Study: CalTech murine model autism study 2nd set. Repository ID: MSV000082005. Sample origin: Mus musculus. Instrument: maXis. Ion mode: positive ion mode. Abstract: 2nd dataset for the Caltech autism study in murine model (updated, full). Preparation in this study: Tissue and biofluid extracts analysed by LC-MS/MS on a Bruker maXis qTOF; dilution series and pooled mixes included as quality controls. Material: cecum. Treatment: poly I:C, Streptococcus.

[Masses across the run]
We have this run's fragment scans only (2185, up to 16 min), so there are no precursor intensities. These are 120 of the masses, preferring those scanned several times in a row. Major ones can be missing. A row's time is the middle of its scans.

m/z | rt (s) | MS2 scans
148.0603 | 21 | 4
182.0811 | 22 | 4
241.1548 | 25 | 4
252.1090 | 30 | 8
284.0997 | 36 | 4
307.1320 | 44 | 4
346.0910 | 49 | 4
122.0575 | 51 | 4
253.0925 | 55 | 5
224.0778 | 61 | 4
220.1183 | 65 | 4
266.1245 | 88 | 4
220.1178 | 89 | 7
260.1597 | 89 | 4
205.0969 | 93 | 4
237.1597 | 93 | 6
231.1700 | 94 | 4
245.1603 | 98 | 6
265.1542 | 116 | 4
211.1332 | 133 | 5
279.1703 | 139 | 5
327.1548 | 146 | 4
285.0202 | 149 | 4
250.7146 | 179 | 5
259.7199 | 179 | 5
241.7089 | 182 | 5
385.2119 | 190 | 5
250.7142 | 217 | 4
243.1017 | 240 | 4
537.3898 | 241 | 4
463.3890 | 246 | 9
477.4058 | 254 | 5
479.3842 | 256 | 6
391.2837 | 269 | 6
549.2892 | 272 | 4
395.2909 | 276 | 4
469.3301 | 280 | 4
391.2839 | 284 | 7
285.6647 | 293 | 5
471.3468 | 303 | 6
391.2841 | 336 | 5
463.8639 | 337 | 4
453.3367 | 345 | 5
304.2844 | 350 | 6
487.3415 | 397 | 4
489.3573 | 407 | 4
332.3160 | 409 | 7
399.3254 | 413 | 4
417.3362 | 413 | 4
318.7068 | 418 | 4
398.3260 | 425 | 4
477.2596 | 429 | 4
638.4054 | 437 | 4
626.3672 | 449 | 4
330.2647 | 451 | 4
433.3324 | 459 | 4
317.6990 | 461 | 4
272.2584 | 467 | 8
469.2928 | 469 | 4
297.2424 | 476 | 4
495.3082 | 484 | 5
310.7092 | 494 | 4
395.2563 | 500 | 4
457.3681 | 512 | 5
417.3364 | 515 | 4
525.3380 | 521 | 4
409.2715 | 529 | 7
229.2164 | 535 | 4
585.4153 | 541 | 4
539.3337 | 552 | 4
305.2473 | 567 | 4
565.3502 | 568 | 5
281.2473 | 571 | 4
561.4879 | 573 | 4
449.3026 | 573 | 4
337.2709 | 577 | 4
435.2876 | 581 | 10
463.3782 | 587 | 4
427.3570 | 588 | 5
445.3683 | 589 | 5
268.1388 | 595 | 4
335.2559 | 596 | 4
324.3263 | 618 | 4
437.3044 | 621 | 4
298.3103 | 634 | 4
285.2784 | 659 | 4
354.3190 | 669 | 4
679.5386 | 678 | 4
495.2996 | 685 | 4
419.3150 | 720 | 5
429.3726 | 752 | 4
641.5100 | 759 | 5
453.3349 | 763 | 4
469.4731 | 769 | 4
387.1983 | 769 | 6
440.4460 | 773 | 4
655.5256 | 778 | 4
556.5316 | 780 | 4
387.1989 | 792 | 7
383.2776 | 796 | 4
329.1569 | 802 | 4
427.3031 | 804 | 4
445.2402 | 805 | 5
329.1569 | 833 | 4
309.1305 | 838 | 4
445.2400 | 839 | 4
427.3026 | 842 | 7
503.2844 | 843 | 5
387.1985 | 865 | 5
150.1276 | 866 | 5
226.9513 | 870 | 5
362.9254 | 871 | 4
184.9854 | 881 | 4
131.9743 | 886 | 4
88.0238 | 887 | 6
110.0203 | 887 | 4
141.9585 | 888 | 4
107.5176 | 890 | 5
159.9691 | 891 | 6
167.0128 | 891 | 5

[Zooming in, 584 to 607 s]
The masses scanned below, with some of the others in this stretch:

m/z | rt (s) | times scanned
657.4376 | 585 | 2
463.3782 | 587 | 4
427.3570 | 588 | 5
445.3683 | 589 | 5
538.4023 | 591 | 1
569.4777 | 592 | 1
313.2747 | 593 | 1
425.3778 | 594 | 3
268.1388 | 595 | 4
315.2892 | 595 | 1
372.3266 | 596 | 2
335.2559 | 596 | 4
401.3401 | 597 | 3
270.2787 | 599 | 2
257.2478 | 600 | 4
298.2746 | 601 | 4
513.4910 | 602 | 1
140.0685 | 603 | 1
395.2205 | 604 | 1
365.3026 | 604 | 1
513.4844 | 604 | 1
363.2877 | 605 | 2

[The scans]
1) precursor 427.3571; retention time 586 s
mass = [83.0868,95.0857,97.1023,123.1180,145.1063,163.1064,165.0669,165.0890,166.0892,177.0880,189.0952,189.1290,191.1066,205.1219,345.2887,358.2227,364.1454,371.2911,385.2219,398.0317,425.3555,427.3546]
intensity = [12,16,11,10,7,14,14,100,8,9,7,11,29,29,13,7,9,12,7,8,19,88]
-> Likely formula C29H46O2 ([M+H]+, ion C29H47O2+).

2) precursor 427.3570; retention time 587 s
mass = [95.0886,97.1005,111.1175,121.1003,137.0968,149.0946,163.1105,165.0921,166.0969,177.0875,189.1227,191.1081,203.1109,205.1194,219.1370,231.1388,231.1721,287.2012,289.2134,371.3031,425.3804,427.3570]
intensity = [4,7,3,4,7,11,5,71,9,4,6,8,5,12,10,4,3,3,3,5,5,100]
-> Composition C29H47O2+; not identified further. Confidence 0.99. Likely class: Prenol lipids.
Ranked candidates for C29H46O2 [M+H]+:
  CC(C)=CCCC(C)=CCCC(C)CCCC1(C)CCc2c(C)c(O)c(C)c(C)c2O1 (43%)
  C=CC(C(C)CCC=C(C)CCCC(C)C)C1(C)CCc2c(C)c(O)c(C)c(C)c2O1 (5%)
  CC(C)=CCCC(C)=CCCC(C)=CCCC(C)CCc1c(C)c(O)c(C)c(C)c1O (3%)
  none of these (49%)
Peaks:
  427.3570 C29H47O2+ (precursor)
  287.2012 C19H27O2+
  231.1388 C15H19O2+
  219.1370 C14H19O2+
  191.1081 C12H15O2+
  165.0921 C10H13O2+
  137.0968 C9H13O+
  121.1003 C9H13+
  111.1175 C8H15+
  97.1005 C7H13+

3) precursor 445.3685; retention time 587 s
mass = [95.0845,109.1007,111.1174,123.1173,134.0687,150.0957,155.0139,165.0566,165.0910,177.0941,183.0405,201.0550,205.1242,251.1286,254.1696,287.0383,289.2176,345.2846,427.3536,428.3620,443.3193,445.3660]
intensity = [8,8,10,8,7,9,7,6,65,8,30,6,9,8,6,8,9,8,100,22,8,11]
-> Composition C29H49O3+; not identified further.

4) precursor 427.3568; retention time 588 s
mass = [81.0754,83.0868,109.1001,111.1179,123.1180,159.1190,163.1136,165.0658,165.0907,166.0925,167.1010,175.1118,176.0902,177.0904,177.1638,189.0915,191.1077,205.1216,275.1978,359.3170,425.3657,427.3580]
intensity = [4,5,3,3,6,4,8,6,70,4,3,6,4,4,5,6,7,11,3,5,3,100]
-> Likely formula C29H46O2 ([M+H]+, ion C29H47O2+). Confidence 0.82. Likely class: Prenol lipids.
Ranked candidates for C29H46O2 [M+H]+:
  CC(C)=CCCC(C)=CCCC(C)CCCC1(C)CCc2c(C)c(O)c(C)c(C)c2O1 (29%)
  Cc1c(C)c2c(c(C)c1O)CCC(C)(CCCC(C)CC=CC(C)C=CCC(C)C)O2 (15%)
  C=CC(C(C)CCC=C(C)CCCC(C)C)C1(C)CCc2c(C)c(O)c(C)c(C)c2O1 (12%)
  none of these (44%)
Peaks:
  427.3580 C29H47O2+ (precursor)
  205.1216 C13H17O2+
  191.1077 C12H15O2+
  189.0915 C12H13O2+
  177.1638 C13H21+
  177.0904 C11H13O2+
  175.1118 C12H15O+
  165.0907 C10H13O2+
  123.1180 C9H15+
  111.1179 C8H15+
  83.0868 C6H11+

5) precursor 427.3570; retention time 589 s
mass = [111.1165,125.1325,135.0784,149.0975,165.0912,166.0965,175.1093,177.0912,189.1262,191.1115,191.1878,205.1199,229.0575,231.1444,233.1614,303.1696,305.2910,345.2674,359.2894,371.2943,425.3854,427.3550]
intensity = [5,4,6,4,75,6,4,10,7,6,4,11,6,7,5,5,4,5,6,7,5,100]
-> Likely formula C29H46O2 ([M+H]+, ion C29H47O2+). Confidence 0.92. Likely class: Prenol lipids.
Ranked candidates for C29H46O2 [M+H]+:
  CC(C)=CCCC(C)=CCCC(C)CCCC1(C)CCc2c(C)c(O)c(C)c(C)c2O1 (26%)
  Cc1c(C)c2c(c(C)c1O)CCC(C)(CCCC(C)CC=CC(C)C=CCC(C)C)O2 (12%)
  C=CC(C(C)CCC=C(C)CCCC(C)C)C1(C)CCc2c(C)c(O)c(C)c(C)c2O1 (7%)
  none of these (55%)
Peaks:
  427.3550 C29H47O2+ (precursor)
  371.2943 C25H39O2+
  177.0912 C11H13O2+
  165.0912 C10H13O2+
  149.0975 C10H13O+
  125.1325 C9H17+
  111.1165 C8H15+

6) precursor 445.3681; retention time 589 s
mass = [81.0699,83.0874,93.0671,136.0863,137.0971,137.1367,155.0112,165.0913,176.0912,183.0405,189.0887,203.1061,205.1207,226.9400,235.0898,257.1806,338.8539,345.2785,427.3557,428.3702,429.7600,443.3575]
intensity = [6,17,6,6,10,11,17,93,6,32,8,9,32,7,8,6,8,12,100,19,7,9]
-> Likely formula C29H48O3 ([M+H]+, ion C29H49O3+). Confidence 0.74. Likely class: Prenol lipids.
Peaks:
  427.3557 C29H47O2+
  345.2785 C23H37O2+
  203.1061 C13H15O2+
  165.0913 C10H13O2+
  137.0971 C9H13O+
  81.0699 C6H9+

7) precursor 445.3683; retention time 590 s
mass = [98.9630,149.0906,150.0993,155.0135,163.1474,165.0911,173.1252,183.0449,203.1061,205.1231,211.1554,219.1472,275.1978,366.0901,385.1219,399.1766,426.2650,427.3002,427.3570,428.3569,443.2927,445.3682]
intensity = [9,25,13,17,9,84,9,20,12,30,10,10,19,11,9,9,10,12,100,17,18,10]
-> Composition C29H49O3+; not identified further. Confidence 0.94. Likely class: Prenol lipids.
Peaks:
  445.3682 C29H49O3+ (precursor)
  427.3570 C29H47O2+
  205.1231 C13H17O2+
  203.1061 C13H15O2+
  165.0911 C10H13O2+
  163.1474 C12H19+

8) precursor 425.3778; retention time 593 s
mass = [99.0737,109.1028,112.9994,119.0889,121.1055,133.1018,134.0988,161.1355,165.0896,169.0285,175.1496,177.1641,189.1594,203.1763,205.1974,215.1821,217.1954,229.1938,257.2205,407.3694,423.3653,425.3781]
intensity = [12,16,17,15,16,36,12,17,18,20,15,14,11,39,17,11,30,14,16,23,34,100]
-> Best ion formula, uncertain: C30H49O+. Some main peaks are unassigned, so the spectrum may be mixed.

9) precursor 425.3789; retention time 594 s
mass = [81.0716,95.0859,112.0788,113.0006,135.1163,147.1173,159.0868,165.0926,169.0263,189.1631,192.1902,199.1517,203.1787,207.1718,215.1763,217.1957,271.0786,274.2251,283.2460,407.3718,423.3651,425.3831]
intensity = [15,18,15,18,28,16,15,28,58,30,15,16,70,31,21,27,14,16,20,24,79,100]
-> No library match. No formula scored well. By mass alone: 165.0926 C10H13O2+, 147.1173 C11H15+, 95.0859 C7H11+.

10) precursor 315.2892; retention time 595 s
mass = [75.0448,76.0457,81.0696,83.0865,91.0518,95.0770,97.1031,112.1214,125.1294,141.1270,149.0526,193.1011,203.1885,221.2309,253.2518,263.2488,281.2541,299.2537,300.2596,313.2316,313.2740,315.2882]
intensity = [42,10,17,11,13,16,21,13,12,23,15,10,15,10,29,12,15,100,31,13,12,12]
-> Best ion formula, uncertain: C19H39O3+. Some main peaks are unassigned, so the spectrum may be mixed.

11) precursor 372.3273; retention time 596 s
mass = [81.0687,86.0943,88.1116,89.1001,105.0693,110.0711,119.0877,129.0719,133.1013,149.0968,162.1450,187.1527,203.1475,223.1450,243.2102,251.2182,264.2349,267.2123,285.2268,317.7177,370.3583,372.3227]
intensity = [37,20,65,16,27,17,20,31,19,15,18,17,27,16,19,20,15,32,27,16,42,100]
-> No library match. No formula scored well. By mass alone: 133.1013 C10H13+, 88.1116 C5H14N+.

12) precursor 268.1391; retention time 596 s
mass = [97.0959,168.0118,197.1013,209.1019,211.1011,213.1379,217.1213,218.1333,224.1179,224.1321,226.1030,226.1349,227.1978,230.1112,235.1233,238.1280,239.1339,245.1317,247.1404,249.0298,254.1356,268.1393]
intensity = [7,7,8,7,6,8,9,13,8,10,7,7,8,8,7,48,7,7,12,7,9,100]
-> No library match. No formula scored well. Losses from the precursor: CH2O to 238.1280.

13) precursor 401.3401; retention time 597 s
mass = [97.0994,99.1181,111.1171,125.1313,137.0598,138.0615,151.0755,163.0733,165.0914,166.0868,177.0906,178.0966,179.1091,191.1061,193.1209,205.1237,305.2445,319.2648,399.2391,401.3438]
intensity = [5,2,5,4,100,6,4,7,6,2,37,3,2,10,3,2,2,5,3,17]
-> Composition C27H45O2+; not identified further. Confidence 0.99. Likely class: Prenol lipids.
Peaks:
  401.3438 C27H45O2+ (precursor)
  319.2648 C21H35O2+
  191.1061 C12H15O2+
  177.0906 C11H13O2+
  165.0914 C10H13O2+
  151.0755 C9H11O2+
  137.0598 C8H9O2+
  111.1171 C8H15+

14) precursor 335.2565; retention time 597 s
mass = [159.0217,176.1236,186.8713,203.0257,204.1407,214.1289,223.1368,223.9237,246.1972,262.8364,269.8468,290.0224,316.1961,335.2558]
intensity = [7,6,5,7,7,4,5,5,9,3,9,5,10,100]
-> Best ion formula, uncertain: C19H36NaO3+. Another ion of the same compound would help confirm this.

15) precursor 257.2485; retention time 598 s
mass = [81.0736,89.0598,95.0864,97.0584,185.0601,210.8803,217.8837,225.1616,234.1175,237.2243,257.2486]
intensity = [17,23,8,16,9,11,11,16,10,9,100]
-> Best ion formula, uncertain: C16H33O2+. Possibly formed in the source.

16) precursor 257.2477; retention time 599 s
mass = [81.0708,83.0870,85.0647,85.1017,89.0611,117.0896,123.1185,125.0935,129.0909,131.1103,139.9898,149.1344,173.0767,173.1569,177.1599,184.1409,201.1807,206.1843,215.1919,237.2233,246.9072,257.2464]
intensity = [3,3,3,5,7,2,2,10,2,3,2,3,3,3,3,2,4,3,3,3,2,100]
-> Composition C16H33O2+; not identified further. Possibly formed in the source.

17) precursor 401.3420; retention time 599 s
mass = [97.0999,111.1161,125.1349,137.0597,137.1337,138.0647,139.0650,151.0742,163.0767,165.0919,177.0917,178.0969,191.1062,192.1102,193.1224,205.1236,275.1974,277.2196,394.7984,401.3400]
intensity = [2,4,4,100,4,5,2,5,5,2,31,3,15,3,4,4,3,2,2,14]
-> Composition C27H45O2+; not identified further. Confidence 0.99. Likely class: Prenol lipids.
Peaks:
  401.3400 C27H45O2+ (precursor)
  191.1062 C12H15O2+
  177.0917 C11H13O2+
  163.0767 C10H11O2+
  137.0597 C8H9O2+

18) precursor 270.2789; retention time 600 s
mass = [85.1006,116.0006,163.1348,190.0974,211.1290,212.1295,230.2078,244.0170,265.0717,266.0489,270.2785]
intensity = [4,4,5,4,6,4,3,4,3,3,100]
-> Best ion formula, uncertain: C17H36NO+. This scan alone may not settle the call.

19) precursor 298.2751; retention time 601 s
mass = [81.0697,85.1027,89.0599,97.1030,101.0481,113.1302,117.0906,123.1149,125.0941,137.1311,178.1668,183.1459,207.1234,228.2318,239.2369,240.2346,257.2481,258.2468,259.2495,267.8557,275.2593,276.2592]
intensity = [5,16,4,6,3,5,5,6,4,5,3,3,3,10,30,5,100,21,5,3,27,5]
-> Composition C18H36NO2+; not identified further. Confidence 0.95.
Peaks:
  257.2481 C16H33O2+
  239.2369 C16H31O+
  228.2318 C14H30NO+
  117.0906 C6H13O2+
  81.0697 C6H9+

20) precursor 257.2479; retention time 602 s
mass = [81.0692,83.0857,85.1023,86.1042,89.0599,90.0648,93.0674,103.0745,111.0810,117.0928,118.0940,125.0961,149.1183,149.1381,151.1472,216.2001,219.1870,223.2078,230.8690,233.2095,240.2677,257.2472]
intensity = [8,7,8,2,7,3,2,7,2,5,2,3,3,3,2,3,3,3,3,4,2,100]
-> Composition C16H33O2+; not identified further. Possibly formed in the source.

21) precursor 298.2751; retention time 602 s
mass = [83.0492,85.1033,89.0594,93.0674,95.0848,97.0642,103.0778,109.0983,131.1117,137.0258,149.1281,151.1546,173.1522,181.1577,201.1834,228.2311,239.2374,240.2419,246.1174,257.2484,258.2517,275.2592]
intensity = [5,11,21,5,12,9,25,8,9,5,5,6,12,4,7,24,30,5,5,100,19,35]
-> Composition C18H36NO2+; not identified further. Confidence 0.95.
Peaks:
  257.2484 C16H33O2+
  239.2374 C16H31O+
  228.2311 C14H30NO+
  181.1577 C12H21O+
  97.0642 C6H9O+
  95.0848 C7H11+
  83.0492 C5H7O+

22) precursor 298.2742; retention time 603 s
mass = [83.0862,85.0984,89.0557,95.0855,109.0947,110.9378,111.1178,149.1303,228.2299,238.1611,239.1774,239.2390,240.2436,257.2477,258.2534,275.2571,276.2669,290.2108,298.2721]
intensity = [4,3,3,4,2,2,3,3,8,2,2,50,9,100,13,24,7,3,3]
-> Composition C18H36NO2+; not identified further. Confidence 0.95.
Peaks:
  298.2721 C18H36NO2+ (precursor)
  257.2477 C16H33O2+
  239.2390 C16H31O+

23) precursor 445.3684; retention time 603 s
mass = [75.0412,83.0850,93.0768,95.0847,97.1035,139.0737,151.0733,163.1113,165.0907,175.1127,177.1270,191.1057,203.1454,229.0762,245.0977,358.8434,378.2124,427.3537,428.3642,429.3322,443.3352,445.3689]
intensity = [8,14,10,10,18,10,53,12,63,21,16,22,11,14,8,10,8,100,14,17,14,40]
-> Composition C29H49O3+; not identified further.

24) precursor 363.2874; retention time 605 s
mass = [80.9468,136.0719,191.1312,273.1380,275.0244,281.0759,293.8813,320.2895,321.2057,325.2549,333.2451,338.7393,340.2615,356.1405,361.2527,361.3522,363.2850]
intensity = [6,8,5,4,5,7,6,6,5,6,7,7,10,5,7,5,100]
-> Composition C21H40NaO3+; not identified further. Another ion of the same compound would help confirm this.

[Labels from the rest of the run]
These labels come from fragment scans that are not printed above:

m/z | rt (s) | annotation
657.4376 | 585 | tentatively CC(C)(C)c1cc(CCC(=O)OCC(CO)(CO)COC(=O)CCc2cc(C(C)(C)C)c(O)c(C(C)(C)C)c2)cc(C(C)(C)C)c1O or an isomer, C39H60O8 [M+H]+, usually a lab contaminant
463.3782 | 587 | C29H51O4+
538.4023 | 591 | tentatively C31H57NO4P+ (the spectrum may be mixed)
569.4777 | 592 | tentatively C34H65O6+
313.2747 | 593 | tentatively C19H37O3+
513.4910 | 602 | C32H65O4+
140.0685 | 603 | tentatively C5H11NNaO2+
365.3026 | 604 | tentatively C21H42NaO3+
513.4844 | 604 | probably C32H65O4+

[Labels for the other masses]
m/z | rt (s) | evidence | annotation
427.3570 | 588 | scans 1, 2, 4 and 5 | probably C29H46O2 [M+H]+
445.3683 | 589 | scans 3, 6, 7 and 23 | probably C29H48O3 [M+H]+
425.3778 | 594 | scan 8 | tentatively C30H49O+ (the spectrum may be mixed)
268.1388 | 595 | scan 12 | unknown
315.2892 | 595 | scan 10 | tentatively C19H39O3+ (the spectrum may be mixed)
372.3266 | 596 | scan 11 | unknown
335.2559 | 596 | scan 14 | tentatively C19H36NaO3+
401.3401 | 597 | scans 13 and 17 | C27H45O2+
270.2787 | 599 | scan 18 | tentatively C17H36NO+
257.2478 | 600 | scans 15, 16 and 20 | tentatively C16H33O2+
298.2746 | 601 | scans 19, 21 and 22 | C18H36NO2+
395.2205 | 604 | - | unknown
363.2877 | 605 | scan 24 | probably C21H40NaO3+